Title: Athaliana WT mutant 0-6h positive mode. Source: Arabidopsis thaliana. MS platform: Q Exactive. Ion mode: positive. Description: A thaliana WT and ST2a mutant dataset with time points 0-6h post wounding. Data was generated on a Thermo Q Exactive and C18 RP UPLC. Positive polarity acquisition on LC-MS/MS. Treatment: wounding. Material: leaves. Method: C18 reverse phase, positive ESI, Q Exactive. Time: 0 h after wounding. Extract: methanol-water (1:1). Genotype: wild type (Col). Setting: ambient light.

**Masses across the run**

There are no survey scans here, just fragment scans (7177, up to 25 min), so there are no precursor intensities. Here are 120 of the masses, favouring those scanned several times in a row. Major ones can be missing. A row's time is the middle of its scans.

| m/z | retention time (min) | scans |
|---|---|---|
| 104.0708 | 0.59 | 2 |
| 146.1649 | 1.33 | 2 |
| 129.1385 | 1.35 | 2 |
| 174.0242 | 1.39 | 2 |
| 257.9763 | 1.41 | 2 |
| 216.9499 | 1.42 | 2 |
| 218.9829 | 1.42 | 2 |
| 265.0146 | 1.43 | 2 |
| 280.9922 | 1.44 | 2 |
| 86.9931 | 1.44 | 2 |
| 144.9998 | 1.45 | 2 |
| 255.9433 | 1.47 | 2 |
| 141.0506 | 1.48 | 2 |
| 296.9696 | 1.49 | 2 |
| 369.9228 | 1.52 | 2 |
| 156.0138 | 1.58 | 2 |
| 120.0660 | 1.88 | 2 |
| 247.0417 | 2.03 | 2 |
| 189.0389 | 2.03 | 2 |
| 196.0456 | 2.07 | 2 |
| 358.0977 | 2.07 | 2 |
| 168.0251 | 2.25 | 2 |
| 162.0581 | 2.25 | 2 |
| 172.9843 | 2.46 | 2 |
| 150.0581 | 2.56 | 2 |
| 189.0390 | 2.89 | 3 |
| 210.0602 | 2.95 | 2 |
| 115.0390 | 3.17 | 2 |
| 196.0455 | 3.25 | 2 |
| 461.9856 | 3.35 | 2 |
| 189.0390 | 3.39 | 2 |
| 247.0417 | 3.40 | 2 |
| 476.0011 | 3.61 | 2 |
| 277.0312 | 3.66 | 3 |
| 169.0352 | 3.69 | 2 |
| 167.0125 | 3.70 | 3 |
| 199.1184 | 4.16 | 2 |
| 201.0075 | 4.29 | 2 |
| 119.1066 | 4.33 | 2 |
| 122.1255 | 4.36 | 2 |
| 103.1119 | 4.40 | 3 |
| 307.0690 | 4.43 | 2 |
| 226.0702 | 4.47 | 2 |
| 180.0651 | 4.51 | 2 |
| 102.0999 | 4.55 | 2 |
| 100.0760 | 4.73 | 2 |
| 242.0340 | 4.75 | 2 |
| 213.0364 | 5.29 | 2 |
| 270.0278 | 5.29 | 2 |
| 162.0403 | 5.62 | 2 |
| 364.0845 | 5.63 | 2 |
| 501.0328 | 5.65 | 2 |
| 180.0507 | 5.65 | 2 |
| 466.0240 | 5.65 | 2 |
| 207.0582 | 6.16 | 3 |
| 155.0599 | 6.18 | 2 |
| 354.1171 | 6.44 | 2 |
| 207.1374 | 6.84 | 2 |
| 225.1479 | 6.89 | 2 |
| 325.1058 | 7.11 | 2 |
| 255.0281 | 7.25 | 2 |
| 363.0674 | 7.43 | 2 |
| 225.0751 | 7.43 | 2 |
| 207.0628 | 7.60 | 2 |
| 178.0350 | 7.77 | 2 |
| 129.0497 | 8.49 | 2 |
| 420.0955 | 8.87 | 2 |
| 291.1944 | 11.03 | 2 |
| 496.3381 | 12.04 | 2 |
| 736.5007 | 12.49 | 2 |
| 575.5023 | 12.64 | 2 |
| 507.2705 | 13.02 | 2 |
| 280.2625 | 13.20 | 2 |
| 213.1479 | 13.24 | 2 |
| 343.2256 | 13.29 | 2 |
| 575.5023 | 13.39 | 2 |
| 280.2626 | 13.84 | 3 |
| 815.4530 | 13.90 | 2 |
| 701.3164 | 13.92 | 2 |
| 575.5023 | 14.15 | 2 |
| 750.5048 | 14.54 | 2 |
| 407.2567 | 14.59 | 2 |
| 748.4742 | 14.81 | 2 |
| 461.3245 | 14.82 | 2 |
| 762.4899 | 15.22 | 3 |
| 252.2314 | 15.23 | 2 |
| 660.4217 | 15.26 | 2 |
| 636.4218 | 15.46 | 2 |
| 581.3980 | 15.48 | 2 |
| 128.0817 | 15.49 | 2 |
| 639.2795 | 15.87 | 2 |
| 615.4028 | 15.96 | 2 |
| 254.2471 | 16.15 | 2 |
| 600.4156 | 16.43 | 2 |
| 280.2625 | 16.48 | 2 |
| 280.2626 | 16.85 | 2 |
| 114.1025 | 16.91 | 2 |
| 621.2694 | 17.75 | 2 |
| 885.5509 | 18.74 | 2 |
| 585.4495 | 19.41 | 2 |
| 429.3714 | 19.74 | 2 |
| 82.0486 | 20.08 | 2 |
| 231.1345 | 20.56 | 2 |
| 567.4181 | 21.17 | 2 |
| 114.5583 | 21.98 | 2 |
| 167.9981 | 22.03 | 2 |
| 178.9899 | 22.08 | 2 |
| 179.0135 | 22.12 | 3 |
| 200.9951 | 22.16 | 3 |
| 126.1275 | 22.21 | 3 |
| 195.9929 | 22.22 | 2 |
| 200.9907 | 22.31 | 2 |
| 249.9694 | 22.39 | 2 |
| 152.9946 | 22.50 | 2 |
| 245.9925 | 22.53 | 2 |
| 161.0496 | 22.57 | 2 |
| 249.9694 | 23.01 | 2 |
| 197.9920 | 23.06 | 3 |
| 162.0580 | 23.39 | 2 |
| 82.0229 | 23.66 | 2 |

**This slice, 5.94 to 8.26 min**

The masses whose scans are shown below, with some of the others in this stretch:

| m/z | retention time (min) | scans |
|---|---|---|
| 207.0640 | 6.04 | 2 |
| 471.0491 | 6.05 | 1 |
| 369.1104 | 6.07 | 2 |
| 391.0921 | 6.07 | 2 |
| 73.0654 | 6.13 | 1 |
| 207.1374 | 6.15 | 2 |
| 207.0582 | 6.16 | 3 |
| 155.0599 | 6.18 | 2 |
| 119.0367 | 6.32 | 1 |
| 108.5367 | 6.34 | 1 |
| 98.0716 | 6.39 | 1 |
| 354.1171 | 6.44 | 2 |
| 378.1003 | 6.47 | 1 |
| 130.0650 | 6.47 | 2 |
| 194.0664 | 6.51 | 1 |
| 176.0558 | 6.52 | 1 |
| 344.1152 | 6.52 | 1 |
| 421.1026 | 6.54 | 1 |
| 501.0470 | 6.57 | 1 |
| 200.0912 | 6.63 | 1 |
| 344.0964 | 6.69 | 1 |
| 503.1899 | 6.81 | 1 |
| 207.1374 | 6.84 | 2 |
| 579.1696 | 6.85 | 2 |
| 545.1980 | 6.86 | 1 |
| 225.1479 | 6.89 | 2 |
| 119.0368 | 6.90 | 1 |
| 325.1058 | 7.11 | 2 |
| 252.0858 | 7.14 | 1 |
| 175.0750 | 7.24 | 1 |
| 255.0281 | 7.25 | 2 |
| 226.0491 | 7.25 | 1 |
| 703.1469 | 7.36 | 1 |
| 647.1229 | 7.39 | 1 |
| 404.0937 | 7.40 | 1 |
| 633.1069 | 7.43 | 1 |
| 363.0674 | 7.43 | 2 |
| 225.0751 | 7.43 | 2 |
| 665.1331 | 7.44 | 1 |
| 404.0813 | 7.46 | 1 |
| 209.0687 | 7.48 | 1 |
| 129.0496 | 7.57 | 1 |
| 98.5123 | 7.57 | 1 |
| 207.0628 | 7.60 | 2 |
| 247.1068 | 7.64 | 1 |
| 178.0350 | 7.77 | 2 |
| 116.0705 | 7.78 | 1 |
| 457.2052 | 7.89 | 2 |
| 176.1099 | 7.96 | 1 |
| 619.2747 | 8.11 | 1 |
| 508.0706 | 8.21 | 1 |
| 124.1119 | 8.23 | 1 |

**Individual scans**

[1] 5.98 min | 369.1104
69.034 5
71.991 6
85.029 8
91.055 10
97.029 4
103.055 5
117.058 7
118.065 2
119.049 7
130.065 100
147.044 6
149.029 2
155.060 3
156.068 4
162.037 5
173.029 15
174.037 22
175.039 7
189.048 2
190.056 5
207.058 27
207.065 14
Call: [M+H]+ of C16H20N2O6S, probably 3-Indolylmethyldesulfoglucosinolate, OCC1OC(SC(Cc2c[nH]c3ccccc23)=NO)C(O)C(O)C1O.
Structure candidates for C16H20N2O6S [M+H]+, most likely first:
- 3-Indolylmethyldesulfoglucosinolate, OCC1OC(SC(Cc2c[nH]c3ccccc23)=NO)C(O)C(O)C1O 73%
- not listed 27%
Fragment ions:
- m/z 207.065 C11H11O4+
- m/z 207.058 C10H11N2OS+ from *SC(Cc1c[nH]c2ccccc12)=NO
- m/z 174.037 C10H8NS+
- m/z 173.029 C10H7NS+•
- m/z 162.037 C9H8NS+
- m/z 147.044 C9H7O2+
- m/z 130.065 C9H8N+ indolylmethyl (quinolinium)
- m/z 119.049 C8H7O+
- m/z 103.055 C8H7+
- m/z 91.055 C7H7+
- m/z 85.029 C4H5O2+
- m/z 71.991 C2H2NS+
- m/z 69.034 C4H5O+

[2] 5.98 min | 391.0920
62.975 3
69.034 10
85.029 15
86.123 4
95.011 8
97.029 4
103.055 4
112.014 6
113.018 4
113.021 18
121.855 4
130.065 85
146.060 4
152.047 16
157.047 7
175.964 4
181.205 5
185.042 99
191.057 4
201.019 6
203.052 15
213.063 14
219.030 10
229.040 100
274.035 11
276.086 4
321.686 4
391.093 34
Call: Comes out with scan 1, and the two masses fit one molecule, C16H20N2O6S, as [M+H]+ there and [M+Na]+ here. Tentatively 3-Indolylmethyldesulfoglucosinolate, OCC1OC(SC(Cc2c[nH]c3ccccc23)=NO)C(O)C(O)C1O (C16H20N2O6S, [M+Na]+).
Structure candidates for C16H20N2O6S [M+Na]+, most likely first:
- 3-Indolylmethyldesulfoglucosinolate, OCC1OC(SC(Cc2c[nH]c3ccccc23)=NO)C(O)C(O)C1O 52%
- OCC1OC(ON=C(S)Cc2c[nH]c3ccccc23)C(O)C(O)C1O (in silico) 3%
- not listed 45%
Fragment ions:
- m/z 391.093 C16H20N2NaO6S+ precursor
- m/z 229.040 C10H10N2NaOS+
- m/z 213.063 C9H11NO5+•
- m/z 157.047 C5H10NaO4+
- m/z 152.047 C9H7NNa+
- m/z 146.060 C9H8NO+
- m/z 130.065 C9H8N+
- m/z 113.021 C3H6NaO3+
- m/z 103.055 C8H7+
- m/z 97.029 C5H5O2+
- m/z 95.011 C3H4NaO2+
- m/z 85.029 C4H5O2+
- m/z 69.034 C4H5O+

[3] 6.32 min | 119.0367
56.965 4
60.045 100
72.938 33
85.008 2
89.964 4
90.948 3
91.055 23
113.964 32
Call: Unassigned.

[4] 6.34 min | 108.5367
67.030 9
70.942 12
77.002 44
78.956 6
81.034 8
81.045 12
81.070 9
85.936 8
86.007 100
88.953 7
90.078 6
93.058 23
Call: Not annotated.

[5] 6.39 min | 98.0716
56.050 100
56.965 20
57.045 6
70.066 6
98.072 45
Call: Ion C4H8N3+, likely [M+H]+ of C4H7N3; structure open.
Fragment ions:
- m/z 98.072 C4H8N3+ precursor
- m/z 57.045 C2H5N2+ (loss of C2H3N)
- m/z 56.050 C3H6N+ (loss of CH2N2)

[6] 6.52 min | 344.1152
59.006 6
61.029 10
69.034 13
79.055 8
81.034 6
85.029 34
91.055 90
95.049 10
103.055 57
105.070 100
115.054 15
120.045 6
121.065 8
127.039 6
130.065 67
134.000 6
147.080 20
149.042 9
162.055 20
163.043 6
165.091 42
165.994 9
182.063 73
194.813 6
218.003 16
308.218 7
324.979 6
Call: Tentatively Desulfogluconasturtiin, OCC1OC(SC(CCc2ccccc2)=NO)C(O)C(O)C1O (C15H21NO6S, [M+H]+). Likely class: Organooxygen compounds.
Structure candidates for C15H21NO6S [M+H]+, most likely first:
- Desulfogluconasturtiin, OCC1OC(SC(CCc2ccccc2)=NO)C(O)C(O)C1O 70%
- not listed 30%
Fragment ions:
- m/z 182.063 C9H12NOS+
- m/z 165.091 C10H13O2+
- m/z 163.043 C6H11O3S+
- m/z 162.055 C9H8NO2+
- m/z 149.042 C9H9S+
- m/z 147.080 C10H11O+
- m/z 130.065 C9H8N+
- m/z 127.039 C6H7O3+
- m/z 121.065 C8H9O+
- m/z 120.045 C7H6NO+
- m/z 115.054 C9H7+
- m/z 105.070 C8H9+
- m/z 103.055 C8H7+
- m/z 95.049 C6H7O+
- m/z 91.055 C7H7+
- m/z 85.029 C4H5O2+
- m/z 81.034 C5H5O+
- m/z 79.055 C6H7+
- m/z 69.034 C4H5O+
- m/z 61.029 C2H5O2+

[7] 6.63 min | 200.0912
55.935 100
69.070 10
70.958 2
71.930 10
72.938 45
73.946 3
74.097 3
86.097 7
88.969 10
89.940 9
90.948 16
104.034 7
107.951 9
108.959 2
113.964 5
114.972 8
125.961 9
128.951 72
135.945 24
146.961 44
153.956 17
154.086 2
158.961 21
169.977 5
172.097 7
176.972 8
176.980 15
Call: Composition C9H14NO4+; not identified further. Another ion of the same compound would help confirm this. Some main peaks are unassigned, so the spectrum may be mixed.

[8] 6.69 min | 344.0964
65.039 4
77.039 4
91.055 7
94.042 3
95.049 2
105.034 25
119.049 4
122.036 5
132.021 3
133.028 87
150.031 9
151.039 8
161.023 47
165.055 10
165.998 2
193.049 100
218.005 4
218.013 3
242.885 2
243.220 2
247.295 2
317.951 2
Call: [M+NH4]+ of C14H14O9; a weak lead is COc1cc(C=CC(=O)OC(CC(=O)O)C(=O)O)cc(O)c1O or something close to it. Likely class: Cinnamic acids and derivatives.
Structure candidates for C14H14O9 [M+NH4]+, most likely first:
- COc1cc(C=CC(=O)OC(CC(=O)O)C(=O)O)cc(O)c1O 43%
- not listed 57%
Fragment ions:
- m/z 193.049 C10H9O4+
- m/z 165.055 C9H9O3+
- m/z 161.023 C9H5O3+
- m/z 151.039 C8H7O3+
- m/z 133.028 C8H5O2+
- m/z 119.049 C8H7O+
- m/z 105.034 C7H5O+
- m/z 91.055 C7H7+
- m/z 77.039 C6H5+
- m/z 65.039 C5H5+

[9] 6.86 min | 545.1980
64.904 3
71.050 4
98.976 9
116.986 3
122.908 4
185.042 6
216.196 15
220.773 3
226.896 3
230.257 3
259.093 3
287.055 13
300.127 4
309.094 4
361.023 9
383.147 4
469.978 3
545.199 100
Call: Tentative composition C26H34NaO11+.

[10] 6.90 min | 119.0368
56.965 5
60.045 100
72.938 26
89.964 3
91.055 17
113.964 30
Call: No annotation.

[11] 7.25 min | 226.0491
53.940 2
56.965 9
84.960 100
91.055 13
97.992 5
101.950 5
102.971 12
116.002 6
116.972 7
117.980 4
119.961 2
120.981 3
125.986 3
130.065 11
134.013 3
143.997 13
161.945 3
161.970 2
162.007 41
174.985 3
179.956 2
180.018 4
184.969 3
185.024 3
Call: Reads as inorganic or metal-containing ion.

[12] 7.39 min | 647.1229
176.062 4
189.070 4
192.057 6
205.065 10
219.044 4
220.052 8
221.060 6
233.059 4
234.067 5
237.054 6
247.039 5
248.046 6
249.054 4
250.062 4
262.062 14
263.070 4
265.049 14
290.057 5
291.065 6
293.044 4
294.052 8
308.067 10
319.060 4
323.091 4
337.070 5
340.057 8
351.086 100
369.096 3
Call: Tentative formulas, best first: C29H27O17+, score 0.89. If right, neutral C29H26O17, [M+H]+. Under C29H27O17+: assigned product ions: 351.086 C20H15O6+, 337.070 C19H13O6+, 323.091 C19H15O5+, 291.065 C18H11O4+, 265.049 C16H9O4+, 263.070 C17H11O3+, 249.054 C16H9O3+, 237.054 C15H9O3+, 233.059 C16H9O2+, 221.060 C15H9O2+, 205.065 C15H9O+, 189.070 C15H9+.

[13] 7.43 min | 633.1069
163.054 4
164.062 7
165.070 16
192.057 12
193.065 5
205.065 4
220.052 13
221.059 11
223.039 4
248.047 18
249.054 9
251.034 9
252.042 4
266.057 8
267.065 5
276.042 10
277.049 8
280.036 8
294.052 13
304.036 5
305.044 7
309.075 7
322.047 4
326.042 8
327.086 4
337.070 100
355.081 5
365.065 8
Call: Tentative formulas, best first: C28H25O17+, score 0.89. If right, neutral C28H24O17, [M+H]+. Under C28H25O17+: peaks explained: 365.065 C20H13O7+, 355.081 C19H15O7+, 337.070 C19H13O6+, 309.075 C18H13O5+, 277.049 C17H9O4+, 267.065 C16H11O4+, 249.054 C16H9O3+, 221.059 C15H9O2+, 205.065 C15H9O+, 193.065 C14H9O+, 165.070 C13H9+, 163.054 C13H7+.

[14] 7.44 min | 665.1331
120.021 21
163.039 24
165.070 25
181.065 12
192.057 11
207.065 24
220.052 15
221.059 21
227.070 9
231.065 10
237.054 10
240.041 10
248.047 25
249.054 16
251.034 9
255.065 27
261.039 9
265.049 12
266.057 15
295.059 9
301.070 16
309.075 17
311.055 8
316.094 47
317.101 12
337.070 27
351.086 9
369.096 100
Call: Not annotated.

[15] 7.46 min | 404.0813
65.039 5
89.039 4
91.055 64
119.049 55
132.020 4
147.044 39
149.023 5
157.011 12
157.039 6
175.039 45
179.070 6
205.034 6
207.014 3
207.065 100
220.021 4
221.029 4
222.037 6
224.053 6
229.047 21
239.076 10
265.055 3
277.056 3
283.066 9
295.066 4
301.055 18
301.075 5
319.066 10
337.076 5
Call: Small ions: 91.055 C7H7+, 65.039 C5H5+.

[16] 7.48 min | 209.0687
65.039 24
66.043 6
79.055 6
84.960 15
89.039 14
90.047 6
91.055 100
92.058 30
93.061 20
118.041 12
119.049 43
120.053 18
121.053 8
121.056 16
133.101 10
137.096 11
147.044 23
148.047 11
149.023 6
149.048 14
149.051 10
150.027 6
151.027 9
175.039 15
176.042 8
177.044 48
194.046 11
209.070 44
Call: Losses from the precursor: CH4O to 177.044, C2H4O2 to 149.048. Small ions: 91.055 C7H7+, 89.039 C7H5+, 79.055 C6H7+, 65.039 C5H5+.

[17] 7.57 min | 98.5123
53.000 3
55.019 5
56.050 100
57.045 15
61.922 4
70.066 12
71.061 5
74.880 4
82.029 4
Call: Not annotated.

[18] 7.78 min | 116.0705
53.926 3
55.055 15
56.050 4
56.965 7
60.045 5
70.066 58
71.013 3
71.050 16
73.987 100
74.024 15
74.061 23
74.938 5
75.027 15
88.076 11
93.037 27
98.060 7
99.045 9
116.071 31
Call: Ion C5H10NO2+, likely [M+H]+ of C5H9NO2; structure open.

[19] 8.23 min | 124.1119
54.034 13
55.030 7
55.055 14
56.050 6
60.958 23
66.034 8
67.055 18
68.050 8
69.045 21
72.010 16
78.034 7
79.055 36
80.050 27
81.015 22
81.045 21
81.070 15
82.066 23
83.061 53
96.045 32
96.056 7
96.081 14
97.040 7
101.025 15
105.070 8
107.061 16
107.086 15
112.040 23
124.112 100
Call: Ion C8H14N+, likely [M+H]+ of C8H13N; structure open.

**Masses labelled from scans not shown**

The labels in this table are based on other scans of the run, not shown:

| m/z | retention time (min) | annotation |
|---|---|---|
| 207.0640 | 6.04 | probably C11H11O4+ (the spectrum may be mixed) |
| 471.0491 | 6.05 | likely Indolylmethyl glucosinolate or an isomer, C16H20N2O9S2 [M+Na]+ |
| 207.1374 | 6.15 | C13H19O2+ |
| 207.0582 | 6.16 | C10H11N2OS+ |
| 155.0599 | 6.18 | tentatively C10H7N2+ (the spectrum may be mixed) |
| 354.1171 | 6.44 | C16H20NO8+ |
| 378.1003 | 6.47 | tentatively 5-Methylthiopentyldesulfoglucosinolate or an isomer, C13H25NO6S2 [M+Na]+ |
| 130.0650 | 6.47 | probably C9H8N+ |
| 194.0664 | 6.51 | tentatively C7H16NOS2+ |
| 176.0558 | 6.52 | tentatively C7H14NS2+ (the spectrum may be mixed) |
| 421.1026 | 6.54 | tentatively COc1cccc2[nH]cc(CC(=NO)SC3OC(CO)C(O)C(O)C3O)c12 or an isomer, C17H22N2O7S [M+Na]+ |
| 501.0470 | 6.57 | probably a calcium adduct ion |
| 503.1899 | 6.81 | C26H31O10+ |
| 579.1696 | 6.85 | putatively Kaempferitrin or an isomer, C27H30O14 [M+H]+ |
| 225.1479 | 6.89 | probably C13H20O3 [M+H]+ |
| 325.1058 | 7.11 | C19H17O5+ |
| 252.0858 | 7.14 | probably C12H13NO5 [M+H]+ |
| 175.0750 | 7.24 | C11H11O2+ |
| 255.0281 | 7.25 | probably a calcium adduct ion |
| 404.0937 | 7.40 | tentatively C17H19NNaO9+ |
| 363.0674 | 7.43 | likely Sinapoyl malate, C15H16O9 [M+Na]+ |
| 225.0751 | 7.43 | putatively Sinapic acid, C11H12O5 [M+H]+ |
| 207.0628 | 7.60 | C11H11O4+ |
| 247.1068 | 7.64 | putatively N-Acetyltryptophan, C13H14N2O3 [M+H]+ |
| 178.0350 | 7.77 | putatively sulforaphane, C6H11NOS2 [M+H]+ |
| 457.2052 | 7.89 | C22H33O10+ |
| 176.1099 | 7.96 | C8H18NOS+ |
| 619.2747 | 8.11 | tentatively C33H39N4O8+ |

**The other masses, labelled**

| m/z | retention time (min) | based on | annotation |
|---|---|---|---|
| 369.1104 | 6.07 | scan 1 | likely 3-Indolylmethyldesulfoglucosinolate, C16H20N2O6S [M+H]+ |
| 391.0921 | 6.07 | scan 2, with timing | probably [M+Na]+ of the molecule that gives 369.1104 (likely 3-Indolylmethyldesulfoglucosinolate) |
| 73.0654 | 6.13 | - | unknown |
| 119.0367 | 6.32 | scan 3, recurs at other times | unknown (perhaps background, or a peak's tail) |
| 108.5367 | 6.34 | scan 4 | unknown |
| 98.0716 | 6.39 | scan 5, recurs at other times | probably C4H7N3 [M+H]+ (perhaps background, or a peak's tail) |
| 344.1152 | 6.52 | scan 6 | tentatively Desulfogluconasturtiin, C15H21NO6S [M+H]+ |
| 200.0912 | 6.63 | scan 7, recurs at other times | probably C9H14NO4+ (the spectrum may be mixed) (perhaps background, or a peak's tail) |
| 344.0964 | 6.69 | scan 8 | tentatively COc1cc(C=CC(=O)OC(CC(=O)O)C(=O)O)cc(O)c1O or an isomer, C14H14O9 [M+NH4]+ |
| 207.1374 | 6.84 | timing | probably [M+H-H2O]+ of the molecule that gives 225.1479 (C13H20O3) |
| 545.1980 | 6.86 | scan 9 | tentatively C26H34NaO11+ |
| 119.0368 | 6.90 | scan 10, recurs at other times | unknown (perhaps background, or a peak's tail) |
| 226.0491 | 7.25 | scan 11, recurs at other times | probably an inorganic or metal-containing ion (perhaps background, or a peak's tail) |
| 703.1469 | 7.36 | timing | probably [2M+Na]+ of the molecule that gives 363.0674 (likely Sinapoyl malate) |
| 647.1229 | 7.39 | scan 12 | unknown |
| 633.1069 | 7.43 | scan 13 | unknown |
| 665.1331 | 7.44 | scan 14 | unknown |
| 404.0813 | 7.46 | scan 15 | unknown |
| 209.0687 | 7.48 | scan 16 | unknown |
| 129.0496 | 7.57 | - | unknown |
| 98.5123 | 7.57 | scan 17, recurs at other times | unknown (perhaps background, or a peak's tail) |
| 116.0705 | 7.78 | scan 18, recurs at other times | probably C5H9NO2 [M+H]+ (perhaps background, or a peak's tail) |
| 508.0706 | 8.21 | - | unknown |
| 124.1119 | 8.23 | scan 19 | probably C8H13N [M+H]+ |

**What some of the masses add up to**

- At 6.07 min, 2 masses probably come from one molecule, likely 3-Indolylmethyldesulfoglucosinolate (C16H20N2O6S): 369.1104 [M+H]+ and 391.0921 [M+Na]+.
- At 6.89 min, 2 masses probably come from one molecule, C13H20O3: 225.1479 [M+H]+ and 207.1374 [M+H-H2O]+.
- At 7.43 min, 2 masses probably come from one molecule, likely Sinapoyl malate (C15H16O9): 363.0674 [M+Na]+ and 703.1469 [2M+Na]+.